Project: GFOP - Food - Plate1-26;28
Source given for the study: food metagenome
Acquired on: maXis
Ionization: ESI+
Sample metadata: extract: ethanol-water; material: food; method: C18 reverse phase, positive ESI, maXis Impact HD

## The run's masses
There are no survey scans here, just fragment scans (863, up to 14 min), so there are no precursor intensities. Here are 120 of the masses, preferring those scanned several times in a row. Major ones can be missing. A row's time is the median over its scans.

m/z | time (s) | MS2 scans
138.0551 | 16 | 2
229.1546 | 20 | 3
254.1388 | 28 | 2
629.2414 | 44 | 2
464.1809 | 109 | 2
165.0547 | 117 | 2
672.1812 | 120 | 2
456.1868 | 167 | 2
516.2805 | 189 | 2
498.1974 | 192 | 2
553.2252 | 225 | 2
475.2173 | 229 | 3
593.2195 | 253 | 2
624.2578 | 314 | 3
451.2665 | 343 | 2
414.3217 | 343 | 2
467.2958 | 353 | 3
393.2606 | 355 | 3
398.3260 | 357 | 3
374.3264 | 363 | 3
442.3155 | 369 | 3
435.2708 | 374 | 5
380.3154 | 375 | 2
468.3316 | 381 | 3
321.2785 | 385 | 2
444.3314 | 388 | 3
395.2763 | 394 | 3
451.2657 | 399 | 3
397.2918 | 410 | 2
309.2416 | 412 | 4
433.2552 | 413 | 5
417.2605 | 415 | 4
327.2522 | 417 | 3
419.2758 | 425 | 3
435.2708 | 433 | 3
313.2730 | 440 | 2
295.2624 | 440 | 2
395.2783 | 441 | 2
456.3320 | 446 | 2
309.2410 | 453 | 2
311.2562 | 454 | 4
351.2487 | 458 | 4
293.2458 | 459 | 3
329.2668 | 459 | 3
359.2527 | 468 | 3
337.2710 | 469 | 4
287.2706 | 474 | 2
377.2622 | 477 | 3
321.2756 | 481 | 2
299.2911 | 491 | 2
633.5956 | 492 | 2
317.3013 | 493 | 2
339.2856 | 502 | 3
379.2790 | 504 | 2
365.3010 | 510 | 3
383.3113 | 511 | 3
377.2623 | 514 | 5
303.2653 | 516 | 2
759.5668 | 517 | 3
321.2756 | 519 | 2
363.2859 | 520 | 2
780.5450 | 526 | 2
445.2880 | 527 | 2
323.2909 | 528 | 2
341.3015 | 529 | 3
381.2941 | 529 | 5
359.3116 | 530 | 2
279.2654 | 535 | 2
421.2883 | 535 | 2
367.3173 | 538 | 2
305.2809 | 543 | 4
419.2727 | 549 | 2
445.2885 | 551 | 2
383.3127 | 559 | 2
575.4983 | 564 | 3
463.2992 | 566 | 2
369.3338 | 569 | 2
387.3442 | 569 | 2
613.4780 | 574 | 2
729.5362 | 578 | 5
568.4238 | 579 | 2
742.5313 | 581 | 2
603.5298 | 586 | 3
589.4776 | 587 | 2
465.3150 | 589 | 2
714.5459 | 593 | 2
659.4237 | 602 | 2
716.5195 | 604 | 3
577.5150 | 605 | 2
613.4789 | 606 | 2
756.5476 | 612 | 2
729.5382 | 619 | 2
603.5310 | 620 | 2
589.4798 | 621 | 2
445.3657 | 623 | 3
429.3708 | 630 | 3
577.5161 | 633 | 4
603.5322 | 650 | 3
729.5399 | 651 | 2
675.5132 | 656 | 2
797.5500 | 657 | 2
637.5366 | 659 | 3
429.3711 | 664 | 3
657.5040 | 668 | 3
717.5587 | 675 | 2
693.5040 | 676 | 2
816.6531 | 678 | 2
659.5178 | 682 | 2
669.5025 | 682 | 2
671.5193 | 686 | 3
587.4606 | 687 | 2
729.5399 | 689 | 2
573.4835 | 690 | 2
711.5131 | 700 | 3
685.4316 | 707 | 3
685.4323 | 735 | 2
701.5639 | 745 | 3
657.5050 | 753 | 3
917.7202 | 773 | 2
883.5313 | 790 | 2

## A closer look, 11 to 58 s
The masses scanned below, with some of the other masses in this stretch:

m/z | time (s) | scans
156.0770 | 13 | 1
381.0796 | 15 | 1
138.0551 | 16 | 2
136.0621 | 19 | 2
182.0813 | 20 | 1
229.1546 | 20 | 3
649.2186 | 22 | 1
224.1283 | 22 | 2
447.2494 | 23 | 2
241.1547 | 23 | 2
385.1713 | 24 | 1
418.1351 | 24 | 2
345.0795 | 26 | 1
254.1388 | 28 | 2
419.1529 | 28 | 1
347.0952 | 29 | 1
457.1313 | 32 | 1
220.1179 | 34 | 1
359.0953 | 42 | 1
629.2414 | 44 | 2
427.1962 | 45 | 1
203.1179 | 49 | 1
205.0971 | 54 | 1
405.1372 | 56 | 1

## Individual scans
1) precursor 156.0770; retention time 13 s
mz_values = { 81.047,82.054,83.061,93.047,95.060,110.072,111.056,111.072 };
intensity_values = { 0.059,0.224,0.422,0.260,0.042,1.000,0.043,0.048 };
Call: [M+H]+, C6H9N3O2, c1(CC(N)C(=O)O)cnc[nH]1, histidine [level 2]. Belongs to Organic acids and derivatives > Carboxylic acids and derivatives.
Fragment ions: m/z 111.056 C5H7N2O+ loss of CH3NO; m/z 110.072 C5H8N3+ histidine immonium; m/z 95.060 C5H7N2+ loss of CH3NO2; m/z 83.061 C4H7N2+ loss of C2H3NO2

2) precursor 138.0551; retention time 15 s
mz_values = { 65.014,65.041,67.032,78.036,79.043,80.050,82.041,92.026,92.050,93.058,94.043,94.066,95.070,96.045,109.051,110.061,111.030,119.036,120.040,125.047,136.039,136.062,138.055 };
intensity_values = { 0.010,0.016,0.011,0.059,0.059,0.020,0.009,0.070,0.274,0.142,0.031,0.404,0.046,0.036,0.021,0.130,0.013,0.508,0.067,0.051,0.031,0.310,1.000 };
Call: Composition C7H8NO2+; not identified further. Class: Pyridines and derivatives.
Fragment ions: m/z 138.055 C7H8NO2+ (precursor); m/z 110.061 C6H8NO+ loss of CO; m/z 96.045 C5H6NO+ loss of C2H2O; m/z 94.066 C6H8N+ loss of CO2; m/z 92.050 C6H6N+ loss of CH2O2; m/z 80.050 C5H6N+ loss of C2H2O2

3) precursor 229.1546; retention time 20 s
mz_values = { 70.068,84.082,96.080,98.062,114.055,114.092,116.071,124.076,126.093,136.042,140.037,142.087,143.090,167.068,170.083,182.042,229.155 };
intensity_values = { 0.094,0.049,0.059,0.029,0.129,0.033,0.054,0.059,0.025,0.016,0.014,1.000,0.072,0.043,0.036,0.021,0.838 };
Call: Tentatively Tmap, CC(C(=O)N1CCCC1C(=O)[O-])[N+](C)(C)C (C11H21N2O3, [M]+).
Fragment ions: m/z 229.155 C11H21N2O3+ (precursor); m/z 142.087 C7H12NO2+ loss of C4H9NO; m/z 124.076 C7H10NO+ loss of C4H11NO2; m/z 116.071 C5H10NO2+ loss of C6H11NO; m/z 114.055 C5H8NO2+ loss of C6H13NO; m/z 96.080 C6H10N+ loss of C5H11NO3; m/z 84.082 C5H10N+ loss of C6H11NO3
Chance of each structure: Tmap, CC(C(=O)N1CCCC1C(=O)[O-])[N+](C)(C)C as [M]+, p=0.68; C[N+](C)(C)CCC(=O)N1CCCC1C(=O)O as [M]+ (in silico), p=0.03; something else, p=0.29

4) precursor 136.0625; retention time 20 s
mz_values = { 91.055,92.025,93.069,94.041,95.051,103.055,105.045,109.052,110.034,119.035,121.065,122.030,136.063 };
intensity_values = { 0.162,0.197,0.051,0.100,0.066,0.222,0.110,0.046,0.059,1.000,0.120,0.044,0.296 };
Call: Composition C5H6N5+; not identified further. A better scan would help confirm this.
Fragment ions: m/z 136.063 C5H6N5+ (precursor); m/z 119.035 C5H3N4+ loss of NH3; m/z 109.052 C4H5N4+ loss of HCN; m/z 94.041 C4H4N3+ loss of CH2N2; m/z 92.025 C4H2N3+ loss of CH4N2

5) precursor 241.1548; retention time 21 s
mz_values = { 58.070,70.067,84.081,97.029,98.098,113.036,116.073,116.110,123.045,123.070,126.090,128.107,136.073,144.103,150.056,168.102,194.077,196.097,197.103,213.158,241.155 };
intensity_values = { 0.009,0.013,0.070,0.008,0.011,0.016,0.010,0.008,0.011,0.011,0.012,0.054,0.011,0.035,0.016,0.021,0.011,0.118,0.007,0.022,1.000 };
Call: Composition C12H21N2O3+; not identified further.
Fragment ions: m/z 241.155 C12H21N2O3+ (precursor); m/z 213.158 C11H21N2O2+ loss of CO; m/z 196.097 C10H14NO3+ loss of C2H7N; m/z 168.102 C9H14NO2+ loss of C3H7NO; m/z 144.103 C7H14NO2+ loss of C5H7NO; m/z 128.107 C7H14NO+ loss of C5H7NO2; m/z 123.045 C7H7O2+ loss of C5H14N2O; m/z 113.036 C4H5N2O2+ loss of C8H16O; m/z 97.029 C5H5O2+ loss of C7H16N2O; m/z 84.081 C5H10N+ loss of C7H11NO3; m/z 70.067 C4H8N+ loss of C8H13NO3

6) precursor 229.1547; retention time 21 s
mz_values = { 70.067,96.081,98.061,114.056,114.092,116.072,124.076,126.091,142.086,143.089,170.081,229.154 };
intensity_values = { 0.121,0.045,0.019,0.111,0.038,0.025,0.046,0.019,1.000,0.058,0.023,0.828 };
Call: Tentatively Tmap, CC(C(=O)N1CCCC1C(=O)[O-])[N+](C)(C)C (C11H21N2O3, [M]+).
Fragment ions: m/z 229.154 C11H21N2O3+ (precursor); m/z 142.086 C7H12NO2+ loss of C4H9NO; m/z 124.076 C7H10NO+ loss of C4H11NO2; m/z 114.056 C5H8NO2+ loss of C6H13NO; m/z 96.081 C6H10N+ loss of C5H11NO3
Chance of each structure: Tmap, CC(C(=O)N1CCCC1C(=O)[O-])[N+](C)(C)C as [M]+, p=0.69; C[N+](C)(C)CCC(=O)N1CCCC1C(=O)O as [M]+ (in silico), p=0.03; something else, p=0.28

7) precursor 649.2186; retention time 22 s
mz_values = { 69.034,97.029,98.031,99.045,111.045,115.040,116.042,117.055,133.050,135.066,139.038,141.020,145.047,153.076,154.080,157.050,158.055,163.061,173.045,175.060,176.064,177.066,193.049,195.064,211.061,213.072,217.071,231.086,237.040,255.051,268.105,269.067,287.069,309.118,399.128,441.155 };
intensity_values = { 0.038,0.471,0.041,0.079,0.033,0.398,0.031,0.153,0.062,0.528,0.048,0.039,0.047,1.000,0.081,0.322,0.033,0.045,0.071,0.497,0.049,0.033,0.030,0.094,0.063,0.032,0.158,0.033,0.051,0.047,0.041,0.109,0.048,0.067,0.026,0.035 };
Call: Likely formula C24H40O20 ([M+H]+, ion C24H41O20+). Class: Organooxygen compounds.
Fragment ions: m/z 309.118 C12H21O9+; m/z 287.069 C19H11O3+; m/z 269.067 C12H13O7+; m/z 255.051 C11H11O7+; m/z 237.040 C11H9O6+; m/z 217.071 C9H13O6+; m/z 211.061 C10H11O5+; m/z 195.064 C10H11O4+; m/z 175.060 C7H11O5+; m/z 173.045 C7H9O5+; m/z 163.061 C6H11O5+; m/z 157.050 C7H9O4+; m/z 153.076 C5H13O5+; m/z 139.038 C7H7O3+; m/z 135.066 C5H11O4+; m/z 133.050 C5H9O4+; m/z 117.055 C5H9O3+; m/z 115.040 C5H7O3+; m/z 99.045 C5H7O2+; m/z 97.029 C5H5O2+

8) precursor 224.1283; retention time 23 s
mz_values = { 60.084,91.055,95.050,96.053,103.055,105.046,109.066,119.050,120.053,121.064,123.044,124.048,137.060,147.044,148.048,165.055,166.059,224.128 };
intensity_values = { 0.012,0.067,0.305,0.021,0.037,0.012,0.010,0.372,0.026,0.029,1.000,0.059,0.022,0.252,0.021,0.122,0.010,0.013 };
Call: [M]+ of C12H18NO3, probably tyrosine betaine, C[N+](C)(C)C(Cc1ccc(O)cc1)C(=O)O.
Fragment ions: m/z 224.128 C12H18NO3+ (precursor); m/z 165.055 C9H9O3+ loss of C3H9N; m/z 147.044 C9H7O2+; m/z 123.044 C7H7O2+ loss of C5H11NO; m/z 119.050 C8H7O+ loss of C4H11NO2; m/z 95.050 C6H7O+ loss of C6H11NO2; m/z 91.055 C7H7+ benzyl/tropylium
Chance of each structure for C12H18NO3 [M]+: tyrosine betaine, C[N+](C)(C)C(Cc1ccc(O)cc1)C(=O)O, p=0.72; something else, p=0.28

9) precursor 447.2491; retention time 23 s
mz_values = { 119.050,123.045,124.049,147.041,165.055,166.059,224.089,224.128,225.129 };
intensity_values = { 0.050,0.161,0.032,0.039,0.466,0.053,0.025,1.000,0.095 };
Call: The ion at 224.128 would be the monomer if this is a proton-bound dimer. Ranked ion formulas (unconfirmed): C24H35N2O6+ 0.17. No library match.

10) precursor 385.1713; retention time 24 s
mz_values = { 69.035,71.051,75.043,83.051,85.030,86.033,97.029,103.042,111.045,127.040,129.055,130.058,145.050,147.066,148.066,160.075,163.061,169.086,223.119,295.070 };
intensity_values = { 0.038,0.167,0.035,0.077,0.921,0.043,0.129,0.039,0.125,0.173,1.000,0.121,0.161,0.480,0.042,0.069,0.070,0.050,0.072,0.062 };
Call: Likely formula C15H28O11 ([M+H]+, ion C15H29O11+).
Fragment ions: m/z 223.119 C9H19O6+ loss of C6H10O5; m/z 169.086 C9H13O3+; m/z 163.061 C6H11O5+; m/z 147.066 C6H11O4+; m/z 145.050 C6H9O4+; m/z 129.055 C6H9O3+; m/z 127.040 C6H7O3+; m/z 111.045 C6H7O2+; m/z 97.029 C5H5O2+; m/z 85.030 C4H5O2+; m/z 83.051 C5H7O+

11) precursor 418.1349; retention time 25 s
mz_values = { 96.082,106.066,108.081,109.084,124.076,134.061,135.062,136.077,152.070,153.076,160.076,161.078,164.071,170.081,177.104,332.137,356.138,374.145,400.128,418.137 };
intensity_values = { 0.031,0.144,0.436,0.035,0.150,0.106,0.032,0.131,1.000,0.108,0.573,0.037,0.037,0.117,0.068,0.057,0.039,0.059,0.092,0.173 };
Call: Likely Cc1ncc(COC2OC(COC(=O)CC(=O)O)C(O)C(O)C2O)c(CO)c1O or a close isomer (C17H23NO11, [M+H]+). Class: Pyridines and derivatives.
Fragment ions: m/z 418.137 C17H24NO11+ (precursor); m/z 400.128 C17H22NO10+ loss of H2O; m/z 374.145 C16H24NO9+ loss of CO2; m/z 332.137 C14H22NO8+ loss of C3H2O3; m/z 170.081 C8H12NO3+; m/z 160.076 C10H10NO+; m/z 152.070 C8H10NO2+; m/z 136.077 C8H10NO+; m/z 134.061 C8H8NO+; m/z 124.076 C7H10NO+; m/z 108.081 C7H10N+; m/z 106.066 C7H8N+

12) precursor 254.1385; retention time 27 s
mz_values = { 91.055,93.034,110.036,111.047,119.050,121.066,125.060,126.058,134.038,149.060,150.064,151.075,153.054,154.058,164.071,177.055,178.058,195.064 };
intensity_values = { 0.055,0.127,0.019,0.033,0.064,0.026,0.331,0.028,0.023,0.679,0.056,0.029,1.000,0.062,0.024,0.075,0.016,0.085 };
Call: Composition C13H20NO4+; not identified further.
Fragment ions: m/z 195.064 C10H11O4+ loss of C3H9N; m/z 177.055 C10H9O3+; m/z 153.054 C8H9O3+ loss of C5H11NO; m/z 149.060 C9H9O2+ loss of C4H11NO2; m/z 125.060 C7H9O2+ loss of C6H11NO2; m/z 119.050 C8H7O+ loss of C5H13NO3; m/z 93.034 C6H5O+ loss of C7H15NO3; m/z 91.055 C7H7+ loss of C6H13NO4

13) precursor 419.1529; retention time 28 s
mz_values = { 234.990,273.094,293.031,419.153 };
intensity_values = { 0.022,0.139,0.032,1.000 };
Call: Ion formula probably C17H24N4NaO7+. Another ion of the same compound would help confirm this.

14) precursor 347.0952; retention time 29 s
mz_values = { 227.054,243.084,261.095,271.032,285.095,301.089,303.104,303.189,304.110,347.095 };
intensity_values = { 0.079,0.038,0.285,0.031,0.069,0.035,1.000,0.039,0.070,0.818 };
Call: Likely formula C12H20O10 ([M+Na]+, ion C12H20NaO10+).
Fragment ions: m/z 347.095 C12H20NaO10+ (precursor); m/z 303.104 C11H20NaO8+ loss of CO2; m/z 285.095 C11H18NaO7+ loss of CH2O3; m/z 261.095 C9H18NaO7+ loss of C3H2O3

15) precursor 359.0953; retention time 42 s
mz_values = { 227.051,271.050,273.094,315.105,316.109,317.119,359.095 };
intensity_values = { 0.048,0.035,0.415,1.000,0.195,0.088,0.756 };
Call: Likely formula C13H20O10 ([M+Na]+, ion C13H20NaO10+).
Fragment ions: m/z 359.095 C13H20NaO10+ (precursor); m/z 315.105 C12H20NaO8+ loss of CO2; m/z 273.094 C10H18NaO7+ loss of C3H2O3; m/z 227.051 C8H12NaO6+ loss of C5H8O4

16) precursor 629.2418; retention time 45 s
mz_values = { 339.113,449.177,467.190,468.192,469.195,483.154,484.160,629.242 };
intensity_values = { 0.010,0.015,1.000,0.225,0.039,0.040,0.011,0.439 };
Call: Likely formula C27H42O15 ([M+Na]+, ion C27H42NaO15+).
Fragment ions: m/z 629.242 C27H42NaO15+ (precursor); m/z 467.190 C21H32NaO10+ loss of C6H10O5

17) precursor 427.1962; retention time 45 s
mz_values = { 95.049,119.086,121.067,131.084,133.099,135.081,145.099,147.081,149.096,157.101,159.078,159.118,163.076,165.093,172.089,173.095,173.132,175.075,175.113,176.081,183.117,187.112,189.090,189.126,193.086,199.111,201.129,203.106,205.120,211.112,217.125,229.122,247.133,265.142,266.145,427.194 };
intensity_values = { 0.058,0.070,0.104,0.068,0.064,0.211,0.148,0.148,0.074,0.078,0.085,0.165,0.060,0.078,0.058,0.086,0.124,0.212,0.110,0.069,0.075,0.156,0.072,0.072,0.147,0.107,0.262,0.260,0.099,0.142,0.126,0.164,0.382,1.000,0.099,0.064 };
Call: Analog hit: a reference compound | CC(C=CC1(O)C2(C)COC1(C)CC(OC1OC(CO)C(O)C(O)C1O)C2)=CC(=O)O | [M+H]+ | delta -18.0106 | -H2O. Ion formula C21H31O9+. The scaffold is a hypothesis.
Fragment ions: m/z 427.194 C21H31O9+ (precursor); m/z 265.142 C15H21O4+ loss of C6H10O5; m/z 247.133 C15H19O3+ loss of C6H12O6; m/z 229.122 C15H17O2+ loss of C6H14O7; m/z 211.112 C15H15O+; m/z 205.120 C13H17O2+; m/z 201.129 C14H17O+; m/z 199.111 C14H15O+; m/z 193.086 C11H13O3+; m/z 189.090 C12H13O2+; m/z 187.112 C13H15O+; m/z 183.117 C14H15+; m/z 175.075 C11H11O2+; m/z 173.132 C13H17+; m/z 173.095 C12H13O+; m/z 159.118 C12H15+; m/z 157.101 C12H13+; m/z 147.081 C10H11O+; m/z 135.081 C9H11O+; m/z 121.067 C8H9O+; m/z 119.086 C9H11+; m/z 95.049 C6H7O+

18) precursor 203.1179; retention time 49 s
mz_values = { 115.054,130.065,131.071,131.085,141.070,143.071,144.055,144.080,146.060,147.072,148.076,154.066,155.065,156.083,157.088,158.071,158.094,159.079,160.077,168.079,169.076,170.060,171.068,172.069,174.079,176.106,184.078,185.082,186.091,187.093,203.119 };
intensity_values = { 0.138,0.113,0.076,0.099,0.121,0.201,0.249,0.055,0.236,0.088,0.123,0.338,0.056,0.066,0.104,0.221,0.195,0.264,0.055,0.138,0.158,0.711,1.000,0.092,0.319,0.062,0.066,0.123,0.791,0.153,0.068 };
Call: Likely formula C12H14N2O ([M+H]+, ion C12H15N2O+).
Fragment ions: m/z 203.119 C12H15N2O+ (precursor); m/z 186.091 C12H12NO+ loss of NH3; m/z 176.106 C11H14NO+ loss of HCN; m/z 169.076 C11H9N2+; m/z 168.079 C12H10N+ loss of H2O + NH3; m/z 159.079 C11H11O+ loss of CH4N2; m/z 154.066 C11H8N+; m/z 148.076 C9H10NO+ loss of C3H5N; m/z 146.060 C9H8NO+ loss of C3H7N; m/z 144.080 C10H10N+ loss of C2H5NO; m/z 141.070 C11H9+ loss of CH6N2O; m/z 131.085 C10H11+ loss of C2H4N2O; m/z 130.065 C9H8N+ loss of C3H7NO; m/z 115.054 C9H7+ loss of C3H8N2O

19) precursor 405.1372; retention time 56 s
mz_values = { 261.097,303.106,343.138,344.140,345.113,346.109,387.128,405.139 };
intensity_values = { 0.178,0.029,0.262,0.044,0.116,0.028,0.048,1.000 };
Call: Level 4: C21H22ClFN2O3 | [M+H]+.
Fragment ions: m/z 405.139 C21H23ClFN2O3+ (precursor); m/z 387.128 C21H21ClFN2O2+ loss of H2O; m/z 343.138 C20H21ClFN2+ loss of CH2O3; m/z 303.106 C17H17ClFN2+ loss of C4H6O3

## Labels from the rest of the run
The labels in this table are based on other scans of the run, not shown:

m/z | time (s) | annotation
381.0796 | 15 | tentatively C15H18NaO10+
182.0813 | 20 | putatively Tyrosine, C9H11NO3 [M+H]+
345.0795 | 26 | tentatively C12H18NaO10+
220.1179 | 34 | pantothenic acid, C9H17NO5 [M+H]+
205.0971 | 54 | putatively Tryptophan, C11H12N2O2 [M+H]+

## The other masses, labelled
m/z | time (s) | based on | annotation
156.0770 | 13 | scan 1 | putatively histidine, C6H9N3O2 [M+H]+
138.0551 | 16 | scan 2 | C7H8NO2+
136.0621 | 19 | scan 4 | probably C5H6N5+
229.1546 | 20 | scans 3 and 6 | tentatively Tmap, C11H21N2O3 [M]+
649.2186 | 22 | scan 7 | probably C24H40O20 [M+H]+
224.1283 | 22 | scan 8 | likely tyrosine betaine, C12H18NO3 [M]+
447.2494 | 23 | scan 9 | unassigned
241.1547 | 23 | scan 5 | C12H21N2O3+
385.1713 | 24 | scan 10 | probably C15H28O11 [M+H]+
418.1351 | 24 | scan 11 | likely Cc1ncc(COC2OC(COC(=O)CC(=O)O)C(O)C(O)C2O)c(CO)c1O or an isomer, C17H23NO11 [M+H]+
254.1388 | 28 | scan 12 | C13H20NO4+
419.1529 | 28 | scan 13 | tentatively C17H24N4NaO7+
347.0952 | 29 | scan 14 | probably C12H20O10 [M+Na]+
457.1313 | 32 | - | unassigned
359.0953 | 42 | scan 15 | probably C13H20O10 [M+Na]+
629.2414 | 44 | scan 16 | probably C27H42O15 [M+Na]+
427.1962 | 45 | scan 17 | C21H31O9+
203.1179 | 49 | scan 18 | probably C12H14N2O [M+H]+
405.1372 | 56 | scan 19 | probably C21H22ClFN2O3 [M+H]+